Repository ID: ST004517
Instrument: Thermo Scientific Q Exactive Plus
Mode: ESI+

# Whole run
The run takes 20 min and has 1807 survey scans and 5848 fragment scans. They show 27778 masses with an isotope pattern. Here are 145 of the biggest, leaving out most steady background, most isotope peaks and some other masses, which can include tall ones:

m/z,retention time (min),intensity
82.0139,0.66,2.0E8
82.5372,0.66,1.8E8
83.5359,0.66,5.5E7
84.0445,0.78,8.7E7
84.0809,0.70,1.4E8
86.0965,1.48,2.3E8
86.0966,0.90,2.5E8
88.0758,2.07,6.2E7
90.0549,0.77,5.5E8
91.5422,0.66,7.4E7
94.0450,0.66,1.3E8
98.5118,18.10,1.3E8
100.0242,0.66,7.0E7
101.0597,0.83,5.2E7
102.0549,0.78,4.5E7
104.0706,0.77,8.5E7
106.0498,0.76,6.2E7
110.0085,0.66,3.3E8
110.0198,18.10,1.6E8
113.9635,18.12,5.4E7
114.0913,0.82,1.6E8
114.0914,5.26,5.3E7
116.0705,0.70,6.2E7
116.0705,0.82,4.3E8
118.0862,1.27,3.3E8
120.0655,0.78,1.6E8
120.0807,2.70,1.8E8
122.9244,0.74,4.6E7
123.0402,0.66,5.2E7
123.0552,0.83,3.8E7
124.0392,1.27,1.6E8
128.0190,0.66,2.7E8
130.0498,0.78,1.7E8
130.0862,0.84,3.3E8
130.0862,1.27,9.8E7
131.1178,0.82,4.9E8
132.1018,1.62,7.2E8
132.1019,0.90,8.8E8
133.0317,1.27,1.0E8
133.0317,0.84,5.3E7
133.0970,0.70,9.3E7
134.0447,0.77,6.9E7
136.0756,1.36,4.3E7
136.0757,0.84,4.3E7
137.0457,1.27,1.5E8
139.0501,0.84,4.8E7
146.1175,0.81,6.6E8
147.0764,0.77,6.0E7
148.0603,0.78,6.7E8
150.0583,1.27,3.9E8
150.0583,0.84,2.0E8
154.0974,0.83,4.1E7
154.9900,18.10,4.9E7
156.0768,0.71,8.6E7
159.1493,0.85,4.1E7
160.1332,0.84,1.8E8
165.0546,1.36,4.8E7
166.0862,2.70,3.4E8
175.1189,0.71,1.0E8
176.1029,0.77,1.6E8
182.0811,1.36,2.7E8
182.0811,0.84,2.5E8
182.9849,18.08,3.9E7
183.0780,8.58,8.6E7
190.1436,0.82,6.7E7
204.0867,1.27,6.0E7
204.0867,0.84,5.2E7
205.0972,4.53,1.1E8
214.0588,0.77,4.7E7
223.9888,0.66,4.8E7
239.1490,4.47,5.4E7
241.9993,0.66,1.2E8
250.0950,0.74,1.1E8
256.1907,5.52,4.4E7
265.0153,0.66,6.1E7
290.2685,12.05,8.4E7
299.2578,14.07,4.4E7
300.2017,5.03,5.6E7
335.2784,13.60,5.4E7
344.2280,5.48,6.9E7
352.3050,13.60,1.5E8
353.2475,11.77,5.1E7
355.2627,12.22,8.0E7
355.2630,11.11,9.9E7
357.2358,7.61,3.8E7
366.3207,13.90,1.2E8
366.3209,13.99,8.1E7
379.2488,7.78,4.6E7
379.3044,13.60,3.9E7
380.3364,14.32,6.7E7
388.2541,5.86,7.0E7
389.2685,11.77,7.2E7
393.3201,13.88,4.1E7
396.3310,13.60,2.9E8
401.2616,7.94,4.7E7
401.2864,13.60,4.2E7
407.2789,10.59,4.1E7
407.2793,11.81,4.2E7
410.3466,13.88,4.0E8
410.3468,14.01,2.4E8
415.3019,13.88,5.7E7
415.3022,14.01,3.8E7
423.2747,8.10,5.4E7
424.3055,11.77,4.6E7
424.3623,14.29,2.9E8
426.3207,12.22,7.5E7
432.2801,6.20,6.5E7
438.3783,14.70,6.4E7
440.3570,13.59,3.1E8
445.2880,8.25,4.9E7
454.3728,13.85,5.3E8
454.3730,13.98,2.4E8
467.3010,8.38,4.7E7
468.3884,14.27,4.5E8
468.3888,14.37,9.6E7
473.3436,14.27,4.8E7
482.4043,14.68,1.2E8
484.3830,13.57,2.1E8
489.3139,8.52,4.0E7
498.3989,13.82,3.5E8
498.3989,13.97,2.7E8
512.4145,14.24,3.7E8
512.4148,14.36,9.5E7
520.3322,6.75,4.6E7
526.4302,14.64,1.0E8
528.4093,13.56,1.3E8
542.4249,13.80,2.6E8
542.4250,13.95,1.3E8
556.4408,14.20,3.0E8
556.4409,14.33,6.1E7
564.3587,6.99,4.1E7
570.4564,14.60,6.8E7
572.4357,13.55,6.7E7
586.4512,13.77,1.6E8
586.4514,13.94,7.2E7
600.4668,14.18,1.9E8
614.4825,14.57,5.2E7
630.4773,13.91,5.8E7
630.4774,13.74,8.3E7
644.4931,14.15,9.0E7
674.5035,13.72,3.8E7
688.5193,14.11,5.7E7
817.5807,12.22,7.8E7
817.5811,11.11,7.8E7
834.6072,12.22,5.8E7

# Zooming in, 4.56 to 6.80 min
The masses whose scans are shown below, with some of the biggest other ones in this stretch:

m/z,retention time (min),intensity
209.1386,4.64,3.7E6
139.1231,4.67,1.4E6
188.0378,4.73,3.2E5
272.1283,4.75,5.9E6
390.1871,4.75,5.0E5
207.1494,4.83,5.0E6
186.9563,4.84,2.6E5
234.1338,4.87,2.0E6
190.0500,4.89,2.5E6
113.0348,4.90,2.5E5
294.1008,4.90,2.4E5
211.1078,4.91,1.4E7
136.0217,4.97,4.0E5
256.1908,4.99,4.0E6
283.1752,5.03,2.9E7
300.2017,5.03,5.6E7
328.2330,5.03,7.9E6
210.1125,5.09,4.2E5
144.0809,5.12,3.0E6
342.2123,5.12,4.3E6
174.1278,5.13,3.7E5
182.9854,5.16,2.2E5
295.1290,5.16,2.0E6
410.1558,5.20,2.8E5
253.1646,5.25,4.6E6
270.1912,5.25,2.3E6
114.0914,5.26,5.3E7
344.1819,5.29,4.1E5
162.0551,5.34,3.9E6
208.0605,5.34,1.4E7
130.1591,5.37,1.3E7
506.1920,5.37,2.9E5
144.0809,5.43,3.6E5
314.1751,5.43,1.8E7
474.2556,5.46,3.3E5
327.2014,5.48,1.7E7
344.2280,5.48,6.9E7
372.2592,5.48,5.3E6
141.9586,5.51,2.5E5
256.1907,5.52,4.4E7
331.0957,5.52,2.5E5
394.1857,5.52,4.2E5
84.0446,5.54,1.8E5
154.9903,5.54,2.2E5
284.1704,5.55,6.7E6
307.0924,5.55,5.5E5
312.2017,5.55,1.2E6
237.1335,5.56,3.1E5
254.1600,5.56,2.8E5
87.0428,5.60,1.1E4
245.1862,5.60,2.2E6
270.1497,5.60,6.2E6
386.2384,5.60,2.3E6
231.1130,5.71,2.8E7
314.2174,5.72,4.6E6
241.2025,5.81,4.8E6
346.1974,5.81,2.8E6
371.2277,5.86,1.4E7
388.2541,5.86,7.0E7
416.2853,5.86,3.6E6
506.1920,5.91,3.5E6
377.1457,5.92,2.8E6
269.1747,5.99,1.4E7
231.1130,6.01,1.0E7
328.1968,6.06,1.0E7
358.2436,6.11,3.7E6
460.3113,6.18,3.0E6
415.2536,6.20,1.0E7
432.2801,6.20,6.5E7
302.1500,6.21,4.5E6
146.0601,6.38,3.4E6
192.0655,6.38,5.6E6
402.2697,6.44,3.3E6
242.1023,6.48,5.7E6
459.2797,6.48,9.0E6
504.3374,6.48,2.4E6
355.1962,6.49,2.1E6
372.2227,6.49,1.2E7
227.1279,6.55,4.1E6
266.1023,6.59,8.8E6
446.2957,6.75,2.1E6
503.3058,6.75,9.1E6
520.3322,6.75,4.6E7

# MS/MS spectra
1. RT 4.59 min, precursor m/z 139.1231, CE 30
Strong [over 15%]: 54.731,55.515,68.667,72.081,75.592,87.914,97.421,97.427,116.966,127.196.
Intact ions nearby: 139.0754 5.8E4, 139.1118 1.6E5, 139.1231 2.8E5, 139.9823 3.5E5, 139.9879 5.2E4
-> Best ion formula, uncertain: C8H15N2+. Some main peaks are unassigned, so the spectrum may be mixed. The spectrum may be mixed.

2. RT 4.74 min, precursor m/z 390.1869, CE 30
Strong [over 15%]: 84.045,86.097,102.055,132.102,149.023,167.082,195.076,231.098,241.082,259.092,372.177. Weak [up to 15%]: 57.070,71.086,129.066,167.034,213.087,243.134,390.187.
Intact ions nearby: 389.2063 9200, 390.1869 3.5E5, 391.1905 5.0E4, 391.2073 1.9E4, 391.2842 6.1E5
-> [M+H]+ of C16H27N3O8; a weak lead is Glu-Glu-Leu, CC(C)CC(NC(=O)C(CCC(=O)O)NC(=O)C(N)CCC(=O)O)C(=O)O or something close to it. Likely class: Polypeptides.
Peak formulas, by exact mass:
  57.070: C4H9+
  71.086: C5H11+
  84.045: C4H6NO+
  86.097: C5H12N+
  102.055: C4H8NO2+
  129.066: C5H9N2O2+
  132.102: C6H14NO2+
  149.023: C8H5O3+
  167.034: C8H7O4+
  167.082: C8H11N2O2+
  195.076: C9H11N2O3+ loss of C7H17NO5
  213.087: C9H13N2O4+ loss of C7H15NO4
  231.098: C9H15N2O5+ loss of C7H13NO3
  241.082: C10H13N2O5+ loss of C6H15NO3
  243.134: C11H19N2O4+ loss of C5H9NO4
  259.092: C10H15N2O6+ loss of C6H13NO2
  372.177: C16H26N3O7+ loss of H2O
  390.187: precursor
Ranked candidates for C16H27N3O8 [M+H]+:
  Glu-Glu-Leu, CC(C)CC(NC(=O)C(CCC(=O)O)NC(=O)C(N)CCC(=O)O)C(=O)O 0.34
  Glu-Glu-Ile, CCC(C)C(NC(=O)C(CCC(=O)O)NC(=O)C(N)CCC(=O)O)C(=O)O 0.10
  none of these 0.56

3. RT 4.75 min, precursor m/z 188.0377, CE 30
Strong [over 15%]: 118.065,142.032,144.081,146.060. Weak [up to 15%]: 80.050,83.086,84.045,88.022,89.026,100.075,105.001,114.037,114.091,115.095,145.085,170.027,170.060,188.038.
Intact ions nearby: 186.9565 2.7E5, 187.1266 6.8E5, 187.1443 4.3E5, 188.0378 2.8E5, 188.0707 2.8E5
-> Best ion formula, uncertain: C7H10NO3S+. Some main peaks are unassigned, so the spectrum may be mixed. The spectrum may be mixed.

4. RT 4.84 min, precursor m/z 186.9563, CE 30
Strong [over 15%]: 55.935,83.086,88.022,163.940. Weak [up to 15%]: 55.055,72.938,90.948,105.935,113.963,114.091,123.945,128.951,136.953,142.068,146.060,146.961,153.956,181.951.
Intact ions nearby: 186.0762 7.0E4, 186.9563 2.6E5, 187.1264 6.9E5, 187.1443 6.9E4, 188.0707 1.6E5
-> Likely inorganic or metal-containing ion. The spectrum may be mixed.

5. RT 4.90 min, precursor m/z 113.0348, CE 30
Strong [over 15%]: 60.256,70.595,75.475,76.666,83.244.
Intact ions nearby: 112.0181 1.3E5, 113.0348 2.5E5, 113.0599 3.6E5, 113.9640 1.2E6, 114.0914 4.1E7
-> Best ion formula, uncertain: C4H5N2O2+. Possibly formed in the source. Some main peaks are unassigned, so the spectrum may be mixed. The spectrum may be mixed.

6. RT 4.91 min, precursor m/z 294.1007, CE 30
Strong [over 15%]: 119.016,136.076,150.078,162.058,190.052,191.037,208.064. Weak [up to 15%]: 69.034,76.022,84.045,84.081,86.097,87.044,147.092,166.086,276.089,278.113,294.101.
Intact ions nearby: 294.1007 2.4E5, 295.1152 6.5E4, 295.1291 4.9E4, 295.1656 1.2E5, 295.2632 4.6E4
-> Best ion formula, uncertain: C11H20NO6S+.
Peak formulas, by exact mass:
  69.034: C4H5O+
  76.022: C2H6NS+
  84.045: C4H6NO+
  84.081: C5H10N+
  86.097: C5H12N+
  87.044: C4H7O2+
  119.016: C4H7O2S+ loss of C7H13NO4
  136.076: C8H10NO+
  162.058: C6H12NO2S+ loss of C5H8O4
  166.086: C9H12NO2+
  190.052: C7H12NO3S+ loss of C4H8O3
  191.037: C7H11O4S+ loss of C4H9NO2
  208.064: C7H14NO4S+ loss of C4H6O2
  276.089: C11H18NO5S+ loss of H2O
  294.101: precursor
Ranked candidates for C11H19NO6S [M+H]+:
  CC(CC(=O)O)OC(=O)C(N)CSC(C)CC(=O)O 0.31
  C=CS(=O)(=O)CCOC(=O)NC(CC(C)C)C(=O)O 0.06
  none of these 0.63

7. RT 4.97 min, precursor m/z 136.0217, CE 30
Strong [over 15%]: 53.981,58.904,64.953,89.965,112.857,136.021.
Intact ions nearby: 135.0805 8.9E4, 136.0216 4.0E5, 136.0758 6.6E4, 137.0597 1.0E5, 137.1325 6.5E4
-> Likely inorganic or metal-containing ion.

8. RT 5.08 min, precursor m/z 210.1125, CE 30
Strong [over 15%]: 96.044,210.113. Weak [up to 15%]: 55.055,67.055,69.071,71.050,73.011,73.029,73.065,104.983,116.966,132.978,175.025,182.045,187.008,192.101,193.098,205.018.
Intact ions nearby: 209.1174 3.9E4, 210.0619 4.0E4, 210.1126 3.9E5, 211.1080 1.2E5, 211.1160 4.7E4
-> Best ion formula, uncertain: C11H16NO3+.
Peak formulas, by exact mass:
  55.055: C4H7+ loss of C7H9NO3
  69.071: C5H9+ loss of C6H7NO3
  71.050: C4H7O+ loss of C7H9NO2
  73.029: C3H5O2+ loss of C8H11NO
  73.065: C4H9O+ loss of C7H7NO2
  96.044: C5H6NO+ loss of C6H10O2
  210.113: precursor
Ranked candidates for C11H15NO3 [M+H]+:
  6-(4-oxo-1-pyridinyl)hexanoic acid, O=C(O)CCCCCn1ccc(=O)cc1 0.11
  6-pyridin-3-yloxyhexanoic acid, O=C(O)CCCCCOc1cccnc1 0.05
  none of these 0.84

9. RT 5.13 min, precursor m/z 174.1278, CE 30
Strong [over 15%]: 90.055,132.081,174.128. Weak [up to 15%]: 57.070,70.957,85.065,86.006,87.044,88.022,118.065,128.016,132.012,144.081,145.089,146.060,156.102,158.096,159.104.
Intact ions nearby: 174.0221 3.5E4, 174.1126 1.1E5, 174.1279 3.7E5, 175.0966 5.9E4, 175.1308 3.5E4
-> [M+H]+ of C12H15N; best candidate, uncertain: 2,2,4-Trimethyl-1,2-dihydroquinoline, CC1=CC(C)(C)Nc2ccccc21. A better scan would help confirm this.
Peak formulas, by exact mass:
  57.070: C4H9+ loss of C8H7N
  118.065: C8H8N+ loss of C4H8
  132.081: C9H10N+ loss of C3H6
  144.081: C10H10N+ loss of C2H6
  145.089: C10H11N+•
  158.096: C11H12N+ loss of CH4
  159.104: C11H13N+•
  174.128: precursor
Ranked candidates for C12H15N [M+H]+:
  2,2,4-Trimethyl-1,2-dihydroquinoline, CC1=CC(C)(C)Nc2ccccc21 0.65
  none of these 0.35

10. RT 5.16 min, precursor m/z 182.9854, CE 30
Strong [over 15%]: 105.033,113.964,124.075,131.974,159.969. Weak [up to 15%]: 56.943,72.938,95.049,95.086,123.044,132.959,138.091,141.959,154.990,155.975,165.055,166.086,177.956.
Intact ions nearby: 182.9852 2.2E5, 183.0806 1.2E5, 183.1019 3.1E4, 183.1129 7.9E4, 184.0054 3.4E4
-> Likely inorganic or metal-containing ion. The spectrum may be mixed.

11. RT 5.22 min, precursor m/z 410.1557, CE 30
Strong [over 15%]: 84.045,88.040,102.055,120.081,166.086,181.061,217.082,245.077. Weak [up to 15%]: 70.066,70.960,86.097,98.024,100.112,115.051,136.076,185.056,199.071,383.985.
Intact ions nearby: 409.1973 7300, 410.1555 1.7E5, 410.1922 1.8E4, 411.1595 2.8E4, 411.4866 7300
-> [M+H]+ of C18H23N3O8; a weak lead is Asp-Glu-Phe, NC(CC(=O)O)C(=O)NC(CCC(=O)O)C(=O)NC(Cc1ccccc1)C(=O)O or something close to it. Likely class: Polypeptides.
Peak formulas, by exact mass:
  70.066: C4H8N+
  84.045: C4H6NO+
  86.097: C5H12N+
  88.040: C3H6NO2+
  98.024: C4H4NO2+
  100.112: C6H14N+
  102.055: C4H8NO2+
  115.051: C4H7N2O2+
  120.081: C8H10N+
  136.076: C8H10NO+
  166.086: C9H12NO2+
  181.061: C8H9N2O3+
  185.056: C7H9N2O4+
  199.071: C8H11N2O4+
  217.082: C8H13N2O5+ loss of C10H11NO3
  245.077: C9H13N2O6+ loss of C9H11NO2

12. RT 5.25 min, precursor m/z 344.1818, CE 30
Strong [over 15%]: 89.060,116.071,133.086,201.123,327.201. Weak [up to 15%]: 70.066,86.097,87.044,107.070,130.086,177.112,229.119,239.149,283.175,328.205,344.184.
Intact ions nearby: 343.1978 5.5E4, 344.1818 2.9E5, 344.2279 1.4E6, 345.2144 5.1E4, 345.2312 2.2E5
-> Best ion formula, uncertain: C15H26N3O6+. The spectrum may be mixed.
Peak formulas, by exact mass:
  70.066: C4H8N+
  86.097: C5H12N+
  89.060: C4H9O2+
  116.071: C5H10NO2+
  177.112: C8H17O4+ loss of C7H9N3O2
  201.123: C9H17N2O3+ loss of C6H9NO3
  344.184: precursor

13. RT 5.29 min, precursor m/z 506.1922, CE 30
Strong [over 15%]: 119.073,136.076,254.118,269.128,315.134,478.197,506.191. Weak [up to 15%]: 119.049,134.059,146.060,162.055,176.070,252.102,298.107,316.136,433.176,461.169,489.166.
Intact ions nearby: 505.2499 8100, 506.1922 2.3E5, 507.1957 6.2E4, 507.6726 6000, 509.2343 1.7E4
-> Best ion formula, uncertain: C27H28N3O7+. Likely class: Carboxylic acids and derivatives.
Peak formulas, by exact mass:
  119.049: C8H7O+
  119.073: C8H9N+•
  134.059: C8H8NO+
  136.076: C8H10NO+
  146.060: C9H8NO+
  162.055: C9H8NO2+
  176.070: C10H10NO2+
  252.102: C16H14NO2+
  254.118: C16H16NO2+
  269.128: C16H17N2O2+
  298.107: C17H16NO4+
  315.134: C17H19N2O4+ loss of C10H9NO3
  433.176: C25H25N2O5+ loss of C2H3NO2
  461.169: C26H25N2O6+ loss of CH3NO
  478.197: C26H28N3O6+ loss of CO
  489.166: C27H25N2O7+ loss of NH3
  506.191: precursor
Ranked candidates for C27H27N3O7 [M+H]+:
  NC1Cc2ccc(O)c(c2)Oc2ccc(cc2)CC(C(=O)O)NC(=O)C(Cc2ccc(O)cc2)NC1=O (in silico) 0.12
  none of these 0.88

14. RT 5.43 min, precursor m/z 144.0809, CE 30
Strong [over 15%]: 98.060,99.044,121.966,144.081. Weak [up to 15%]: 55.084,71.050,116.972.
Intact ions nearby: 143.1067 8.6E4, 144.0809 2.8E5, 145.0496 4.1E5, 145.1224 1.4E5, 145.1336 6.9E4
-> Best ion formula, uncertain: C10H10N+. Possibly formed in the source.

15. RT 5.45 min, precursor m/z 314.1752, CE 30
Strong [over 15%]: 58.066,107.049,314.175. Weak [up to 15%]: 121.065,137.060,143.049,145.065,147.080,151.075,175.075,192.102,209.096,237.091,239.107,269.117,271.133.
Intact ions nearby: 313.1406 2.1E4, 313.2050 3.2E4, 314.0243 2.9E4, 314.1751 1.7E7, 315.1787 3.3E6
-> Level 2: Lotusine | C19H24NO3 | [M]+ | COc1cc2c(cc1O)CC[N+](C)(C)C2Cc1ccc(O)cc1 Ambiguous: Magnocurarine (COc1cc2c(cc1O)C(Cc1ccc(O)cc1)[N+](C)(C)CC2) fits too.
Peak formulas, by exact mass:
  58.066: C3H8N+
  107.049: C7H7O+
  121.065: C8H9O+ loss of C11H15NO2
  137.060: C8H9O2+ loss of C11H15NO
  143.049: C10H7O+ loss of C9H17NO2
  145.065: C10H9O+ loss of C9H15NO2
  147.080: C10H11O+ loss of C9H13NO2
  151.075: C9H11O2+ loss of C10H13NO
  175.075: C11H11O2+ loss of C8H13NO
  209.096: C15H13O+ loss of C4H11NO2
  237.091: C16H13O2+
  239.107: C16H15O2+ loss of C3H9NO
  269.117: C17H17O3+ loss of C2H7N
  271.133: C17H19O3+ loss of C2H5N
  314.175: precursor

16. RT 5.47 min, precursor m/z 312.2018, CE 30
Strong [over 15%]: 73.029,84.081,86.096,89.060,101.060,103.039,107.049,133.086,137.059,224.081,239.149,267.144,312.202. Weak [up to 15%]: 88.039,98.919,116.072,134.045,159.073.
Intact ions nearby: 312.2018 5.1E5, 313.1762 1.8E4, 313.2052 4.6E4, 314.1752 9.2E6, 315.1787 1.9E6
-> The ion is C13H30NO7+.
Peak formulas, by exact mass:
  73.029: C3H5O2+
  89.060: C4H9O2+
  101.060: C5H9O2+
  103.039: C4H7O3+
  107.049: C7H7O+
  137.059: C8H9O2+
  239.149: C10H23O6+ loss of C3H7NO
  267.144: C11H23O7+ loss of C2H7N
  312.202: precursor

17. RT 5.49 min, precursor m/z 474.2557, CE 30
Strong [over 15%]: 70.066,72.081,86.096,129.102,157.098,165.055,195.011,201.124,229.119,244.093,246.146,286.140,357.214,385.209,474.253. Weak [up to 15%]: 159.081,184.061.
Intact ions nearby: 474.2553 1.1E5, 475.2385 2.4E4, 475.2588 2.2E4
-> C20H36N5O8+; most likely C20H35N5O8 as [M+H]+. No structure assigned.
Peak formulas, by exact mass:
  70.066: C4H8N+
  72.081: C4H10N+
  86.096: C5H12N+
  129.102: C6H13N2O+
  157.098: C7H13N2O2+
  159.081: C11H11O+
  165.055: C9H9O3+
  184.061: C9H6N5+
  201.124: C9H17N2O3+
  229.119: C10H17N2O4+
  244.093: C9H14N3O5+
  246.146: C10H20N3O4+
  286.140: C12H20N3O5+ loss of C8H16N2O3
  357.214: C16H29N4O5+ loss of C4H7NO3
  385.209: C17H29N4O6+ loss of C3H7NO2
  474.253: precursor

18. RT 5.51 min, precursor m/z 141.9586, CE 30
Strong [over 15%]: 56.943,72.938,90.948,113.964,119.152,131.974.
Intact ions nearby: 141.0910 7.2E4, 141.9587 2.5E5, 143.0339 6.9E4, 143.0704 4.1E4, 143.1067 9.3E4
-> Likely inorganic or metal-containing ion.

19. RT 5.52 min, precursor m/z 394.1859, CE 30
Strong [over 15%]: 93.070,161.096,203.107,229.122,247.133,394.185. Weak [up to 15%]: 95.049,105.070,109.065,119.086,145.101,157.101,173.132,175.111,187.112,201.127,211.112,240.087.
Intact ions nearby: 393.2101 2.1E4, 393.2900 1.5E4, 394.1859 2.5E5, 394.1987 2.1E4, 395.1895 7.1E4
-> The ion is C20H28NO7+.
Peak formulas, by exact mass:
  93.070: C7H9+
  95.049: C6H7O+
  105.070: C8H9+
  109.065: C7H9O+
  119.086: C9H11+
  145.101: C11H13+
  157.101: C12H13+
  161.096: C11H13O+
  173.132: C13H17+
  175.111: C12H15O+
  187.112: C13H15O+
  201.127: C14H17O+ loss of C6H11NO6
  203.107: C13H15O2+ loss of C7H13NO5
  211.112: C15H15O+ loss of C5H13NO6
  229.122: C15H17O2+ loss of C5H11NO5
  240.087: C11H14NO5+ loss of C9H14O2
  247.133: C15H19O3+ loss of C5H9NO4
  394.185: precursor

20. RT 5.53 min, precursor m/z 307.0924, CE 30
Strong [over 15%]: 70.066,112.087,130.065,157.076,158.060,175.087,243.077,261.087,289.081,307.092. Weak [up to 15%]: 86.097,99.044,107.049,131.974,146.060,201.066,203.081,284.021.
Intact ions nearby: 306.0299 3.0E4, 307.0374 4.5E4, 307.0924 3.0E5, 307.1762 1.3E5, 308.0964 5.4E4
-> C14H15N2O6+; most likely C14H14N2O6 as [M+H]+. No structure assigned.
Peak formulas, by exact mass:
  70.066: C4H8N+
  99.044: C5H7O2+
  107.049: C7H7O+
  130.065: C9H8N+ loss of C5H7NO6
  146.060: C9H8NO+ loss of C5H7NO5
  157.076: C10H9N2+ loss of C4H6O6
  158.060: C10H8NO+ loss of C4H7NO5
  175.087: C10H11N2O+ loss of C4H4O5
  201.066: C11H9N2O2+ loss of C3H6O4
  203.081: C11H11N2O2+ loss of C3H4O4
  243.077: C13H11N2O3+ loss of CH2O2 + H2O
  261.087: C13H13N2O4+ loss of CH2O2
  289.081: C14H13N2O5+ loss of H2O
  307.092: precursor

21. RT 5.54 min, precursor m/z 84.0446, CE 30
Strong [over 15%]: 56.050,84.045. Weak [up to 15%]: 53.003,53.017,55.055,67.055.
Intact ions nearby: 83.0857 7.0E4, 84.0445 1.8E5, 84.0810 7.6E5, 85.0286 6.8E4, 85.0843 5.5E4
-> The ion is C4H6NO+. Possibly formed in the source.
Peak formulas, by exact mass:
  53.003: C3HO+ loss of CH5N
  56.050: C3H6N+ loss of CO
  84.045: precursor

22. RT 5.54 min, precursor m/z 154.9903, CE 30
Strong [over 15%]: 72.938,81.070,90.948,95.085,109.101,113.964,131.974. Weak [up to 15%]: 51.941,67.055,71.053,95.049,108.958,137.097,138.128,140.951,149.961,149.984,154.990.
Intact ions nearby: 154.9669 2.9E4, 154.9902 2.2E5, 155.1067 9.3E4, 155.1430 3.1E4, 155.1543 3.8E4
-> Likely inorganic or metal-containing ion. The spectrum may be mixed.

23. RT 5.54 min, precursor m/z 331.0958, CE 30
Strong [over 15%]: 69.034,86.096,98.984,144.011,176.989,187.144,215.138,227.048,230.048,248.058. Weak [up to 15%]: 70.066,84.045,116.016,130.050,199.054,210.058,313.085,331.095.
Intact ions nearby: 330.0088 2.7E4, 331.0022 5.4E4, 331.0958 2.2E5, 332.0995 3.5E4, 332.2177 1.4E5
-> Precursor loses H2O to 313.085. Low-mass fragments fit 130.050 C5H8NO3+, 86.096 C5H12N+, 84.045 C4H6NO+, 70.066 C4H8N+, 69.034 C4H5O+.

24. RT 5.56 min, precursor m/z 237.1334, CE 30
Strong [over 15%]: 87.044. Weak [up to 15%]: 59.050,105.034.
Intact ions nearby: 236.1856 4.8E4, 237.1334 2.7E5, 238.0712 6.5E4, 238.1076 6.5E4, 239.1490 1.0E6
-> C10H21O6+; most likely C10H20O6 as [M+H]+. No structure assigned.
Peak formulas, by exact mass:
  87.044: C4H7O2+ loss of C6H14O4
  105.034: C7H5O+

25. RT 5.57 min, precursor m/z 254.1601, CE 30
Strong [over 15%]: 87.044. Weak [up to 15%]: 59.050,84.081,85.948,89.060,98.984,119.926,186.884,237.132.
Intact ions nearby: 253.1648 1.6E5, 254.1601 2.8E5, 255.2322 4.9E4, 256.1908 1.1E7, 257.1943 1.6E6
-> Comes out with scan 24, and together they fit one molecule, C10H20O6, as [M+H]+ there and [M+NH4]+ here. That would make the ion C10H24NO6+.
Peak formulas, by exact mass:
  87.044: C4H7O2+
  89.060: C4H9O2+ loss of C6H15NO4
  237.132: C10H21O6+ loss of NH3

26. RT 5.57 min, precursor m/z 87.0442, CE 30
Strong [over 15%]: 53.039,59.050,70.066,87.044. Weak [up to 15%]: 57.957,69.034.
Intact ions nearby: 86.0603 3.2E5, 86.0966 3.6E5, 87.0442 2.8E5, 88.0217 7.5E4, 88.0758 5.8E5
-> Precursor loses H2O to 69.034, CO to 59.050. Low-mass fragments fit 69.034 C4H5O+, 59.050 C3H7O+, 53.039 C4H5+.

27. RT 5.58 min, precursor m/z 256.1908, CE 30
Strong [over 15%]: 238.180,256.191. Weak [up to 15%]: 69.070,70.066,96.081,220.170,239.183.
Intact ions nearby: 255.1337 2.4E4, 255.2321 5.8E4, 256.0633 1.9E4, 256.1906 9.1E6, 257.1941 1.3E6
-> C14H26NO3+; most likely C14H25NO3 as [M+H]+. No structure assigned.
Peak formulas, by exact mass:
  70.066: C4H8N+ loss of C10H18O3
  96.081: C6H10N+ loss of C8H16O3
  220.170: C14H22NO+ loss of 2 H2O
  238.180: C14H24NO2+ loss of H2O
  256.191: precursor

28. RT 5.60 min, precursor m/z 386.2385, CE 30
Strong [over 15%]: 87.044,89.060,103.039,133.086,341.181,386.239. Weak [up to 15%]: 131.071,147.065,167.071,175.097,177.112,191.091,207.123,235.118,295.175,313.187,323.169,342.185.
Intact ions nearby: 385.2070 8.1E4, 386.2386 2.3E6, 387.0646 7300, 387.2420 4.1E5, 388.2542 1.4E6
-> C16H36NO9+; most likely C16H32O9 as [M+NH4]+. No structure assigned.
Peak formulas, by exact mass:
  87.044: C4H7O2+
  89.060: C4H9O2+
  103.039: C4H7O3+
  131.071: C6H11O3+
  147.065: C6H11O4+
  175.097: C8H15O4+
  177.112: C8H17O4+
  191.091: C8H15O5+
  313.187: C13H29O8+ loss of C3H7NO
  323.169: C14H27O8+
  341.181: C14H29O9+ loss of C2H7N
  386.239: precursor
Ranked candidates for C16H32O9 [M+NH4]+:
  CCOC(=O)COCCOCCOCCOCCOCCOCCO 0.14
  none of these 0.86

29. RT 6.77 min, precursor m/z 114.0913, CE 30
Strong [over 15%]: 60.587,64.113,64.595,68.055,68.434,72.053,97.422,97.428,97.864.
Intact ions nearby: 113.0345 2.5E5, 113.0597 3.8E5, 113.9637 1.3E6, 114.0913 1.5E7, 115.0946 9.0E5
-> The ion is C6H12NO+. Some main peaks are unassigned, so the spectrum may be mixed.

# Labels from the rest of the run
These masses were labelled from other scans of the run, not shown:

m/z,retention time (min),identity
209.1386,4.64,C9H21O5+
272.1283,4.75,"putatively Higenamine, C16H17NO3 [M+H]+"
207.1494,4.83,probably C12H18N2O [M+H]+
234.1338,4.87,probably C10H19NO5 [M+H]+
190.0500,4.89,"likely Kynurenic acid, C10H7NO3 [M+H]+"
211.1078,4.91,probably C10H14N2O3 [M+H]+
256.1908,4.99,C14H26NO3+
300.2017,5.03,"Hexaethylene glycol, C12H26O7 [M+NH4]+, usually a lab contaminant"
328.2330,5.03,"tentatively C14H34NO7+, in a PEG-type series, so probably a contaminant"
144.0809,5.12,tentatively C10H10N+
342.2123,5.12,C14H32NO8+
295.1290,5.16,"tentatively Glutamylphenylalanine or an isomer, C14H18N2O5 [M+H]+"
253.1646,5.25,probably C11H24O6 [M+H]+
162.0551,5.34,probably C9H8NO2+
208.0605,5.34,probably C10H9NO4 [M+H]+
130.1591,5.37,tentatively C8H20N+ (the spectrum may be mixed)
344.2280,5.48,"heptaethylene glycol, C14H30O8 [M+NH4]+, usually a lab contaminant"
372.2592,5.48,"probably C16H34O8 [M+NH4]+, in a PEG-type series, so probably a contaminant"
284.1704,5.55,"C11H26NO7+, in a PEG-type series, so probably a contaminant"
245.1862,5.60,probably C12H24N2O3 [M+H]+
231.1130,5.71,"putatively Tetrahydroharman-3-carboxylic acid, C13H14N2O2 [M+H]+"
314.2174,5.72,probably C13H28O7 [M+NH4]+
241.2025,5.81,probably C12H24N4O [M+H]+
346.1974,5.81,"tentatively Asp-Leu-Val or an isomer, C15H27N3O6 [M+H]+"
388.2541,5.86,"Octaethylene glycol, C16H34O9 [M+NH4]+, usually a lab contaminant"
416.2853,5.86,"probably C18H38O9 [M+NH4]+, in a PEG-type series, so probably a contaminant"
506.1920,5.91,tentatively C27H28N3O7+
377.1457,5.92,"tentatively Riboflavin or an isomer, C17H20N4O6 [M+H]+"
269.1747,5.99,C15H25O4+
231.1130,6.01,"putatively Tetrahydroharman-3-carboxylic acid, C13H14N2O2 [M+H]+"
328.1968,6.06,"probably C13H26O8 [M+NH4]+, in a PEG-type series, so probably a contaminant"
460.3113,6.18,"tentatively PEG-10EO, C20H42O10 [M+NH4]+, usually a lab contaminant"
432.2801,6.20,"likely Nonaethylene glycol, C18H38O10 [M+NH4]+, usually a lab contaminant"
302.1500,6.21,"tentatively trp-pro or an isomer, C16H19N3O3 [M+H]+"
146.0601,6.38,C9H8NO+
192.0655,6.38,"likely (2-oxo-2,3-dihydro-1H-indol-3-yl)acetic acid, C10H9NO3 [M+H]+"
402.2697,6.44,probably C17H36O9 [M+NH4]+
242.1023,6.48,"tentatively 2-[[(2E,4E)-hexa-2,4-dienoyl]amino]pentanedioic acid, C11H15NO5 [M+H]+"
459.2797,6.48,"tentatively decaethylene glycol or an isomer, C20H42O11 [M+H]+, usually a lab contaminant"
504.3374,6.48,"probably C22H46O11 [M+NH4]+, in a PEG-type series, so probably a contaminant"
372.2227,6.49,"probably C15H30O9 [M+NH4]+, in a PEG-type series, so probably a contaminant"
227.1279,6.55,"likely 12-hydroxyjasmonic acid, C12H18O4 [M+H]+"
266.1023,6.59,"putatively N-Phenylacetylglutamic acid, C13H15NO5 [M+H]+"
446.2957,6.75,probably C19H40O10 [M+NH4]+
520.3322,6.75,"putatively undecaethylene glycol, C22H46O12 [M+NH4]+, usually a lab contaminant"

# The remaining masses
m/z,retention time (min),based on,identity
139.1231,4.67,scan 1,tentatively C8H15N2+ (the spectrum may be mixed)
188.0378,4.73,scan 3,tentatively C7H10NO3S+ (the spectrum may be mixed)
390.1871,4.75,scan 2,"tentatively Glu-Glu-Leu or an isomer, C16H27N3O8 [M+H]+"
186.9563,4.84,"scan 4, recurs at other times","probably an inorganic or metal-containing ion (perhaps background, or a peak's tail)"
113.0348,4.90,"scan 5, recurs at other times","tentatively C4H5N2O2+ (the spectrum may be mixed) (perhaps background, or a peak's tail)"
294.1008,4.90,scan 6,tentatively C11H20NO6S+
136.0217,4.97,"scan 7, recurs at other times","probably an inorganic or metal-containing ion (perhaps background, or a peak's tail)"
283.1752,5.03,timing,"probably [M+H]+ of the molecule that gives 300.2017 (Hexaethylene glycol), usually a lab contaminant"
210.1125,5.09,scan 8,tentatively C11H16NO3+
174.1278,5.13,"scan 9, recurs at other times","tentatively 2,2,4-Trimethyl-1,2-dihydroquinoline, C12H15N [M+H]+, usually a lab contaminant (perhaps background, or a peak's tail)"
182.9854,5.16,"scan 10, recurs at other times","probably an inorganic or metal-containing ion (perhaps background, or a peak's tail)"
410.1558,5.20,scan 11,"tentatively Asp-Glu-Phe or an isomer, C18H23N3O8 [M+H]+"
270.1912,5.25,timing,probably [M+NH4]+ of the molecule that gives 253.1646 (C11H24O6)
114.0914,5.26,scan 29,probably C6H12NO+ (the spectrum may be mixed)
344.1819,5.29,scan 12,tentatively C15H26N3O6+ (the spectrum may be mixed)
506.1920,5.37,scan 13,tentatively C27H28N3O7+
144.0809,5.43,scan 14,tentatively C10H10N+
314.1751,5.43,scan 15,"putatively Lotusine or an isomer, C19H24NO3 [M]+"
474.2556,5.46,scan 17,probably C20H35N5O8 [M+H]+
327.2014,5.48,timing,"probably [M+H]+ of the molecule that gives 344.2280 (heptaethylene glycol), usually a lab contaminant"
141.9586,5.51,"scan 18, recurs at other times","probably an inorganic or metal-containing ion (perhaps background, or a peak's tail)"
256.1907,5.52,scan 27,probably C14H25NO3 [M+H]+
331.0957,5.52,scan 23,no label
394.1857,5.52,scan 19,C20H28NO7+
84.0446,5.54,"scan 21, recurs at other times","C4H6NO+ (perhaps background, or a peak's tail)"
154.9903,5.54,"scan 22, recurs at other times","probably an inorganic or metal-containing ion (perhaps background, or a peak's tail)"
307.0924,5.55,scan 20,probably C14H14N2O6 [M+H]+
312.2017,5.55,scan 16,C13H30NO7+
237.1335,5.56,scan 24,probably C10H20O6 [M+H]+
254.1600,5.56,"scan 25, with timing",probably [M+NH4]+ of the molecule that gives 237.1335 (C10H20O6)
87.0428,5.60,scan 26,no label
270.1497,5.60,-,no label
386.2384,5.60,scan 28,probably C16H32O9 [M+NH4]+
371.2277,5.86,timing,"probably [M+H]+ of the molecule that gives 388.2541 (Octaethylene glycol), usually a lab contaminant"
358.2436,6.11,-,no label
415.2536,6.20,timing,"probably [M+H]+ of the molecule that gives 432.2801 (likely Nonaethylene glycol), usually a lab contaminant"
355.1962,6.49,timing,"probably [M+H]+ of the molecule that gives 372.2227 (C15H30O9), in a PEG-type series, so probably a contaminant"
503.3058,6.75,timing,"probably [M+H]+ of the molecule that gives 520.3322 (putatively undecaethylene glycol), usually a lab contaminant"

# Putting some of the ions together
- At 5.03 min, 2 masses probably come from one molecule, Hexaethylene glycol (C12H26O7), usually a lab contaminant: 300.2017 [M+NH4]+ and 283.1752 [M+H]+.
- At 5.25 min, 2 masses probably come from one molecule, C11H24O6: 253.1646 [M+H]+ and 270.1912 [M+NH4]+.
- At 5.48 min, 2 masses probably come from one molecule, heptaethylene glycol (C14H30O8), usually a lab contaminant: 344.2280 [M+NH4]+ and 327.2014 [M+H]+.
- At 5.56 min, 2 masses probably come from one molecule, C10H20O6: 237.1335 [M+H]+ and 254.1600 [M+NH4]+.
- At 5.86 min, 2 masses probably come from one molecule, Octaethylene glycol (C16H34O9), usually a lab contaminant: 388.2541 [M+NH4]+ and 371.2277 [M+H]+.
- At 6.20 min, 2 masses probably come from one molecule, likely Nonaethylene glycol (C18H38O10), usually a lab contaminant: 432.2801 [M+NH4]+ and 415.2536 [M+H]+.
- At 6.49 min, 2 masses probably come from one molecule, C15H30O9, in a PEG-type series, so probably a contaminant: 372.2227 [M+NH4]+ and 355.1962 [M+H]+.
- At 6.75 min, 2 masses probably come from one molecule, putatively undecaethylene glycol (C22H46O12), usually a lab contaminant: 520.3322 [M+NH4]+ and 503.3058 [M+H]+.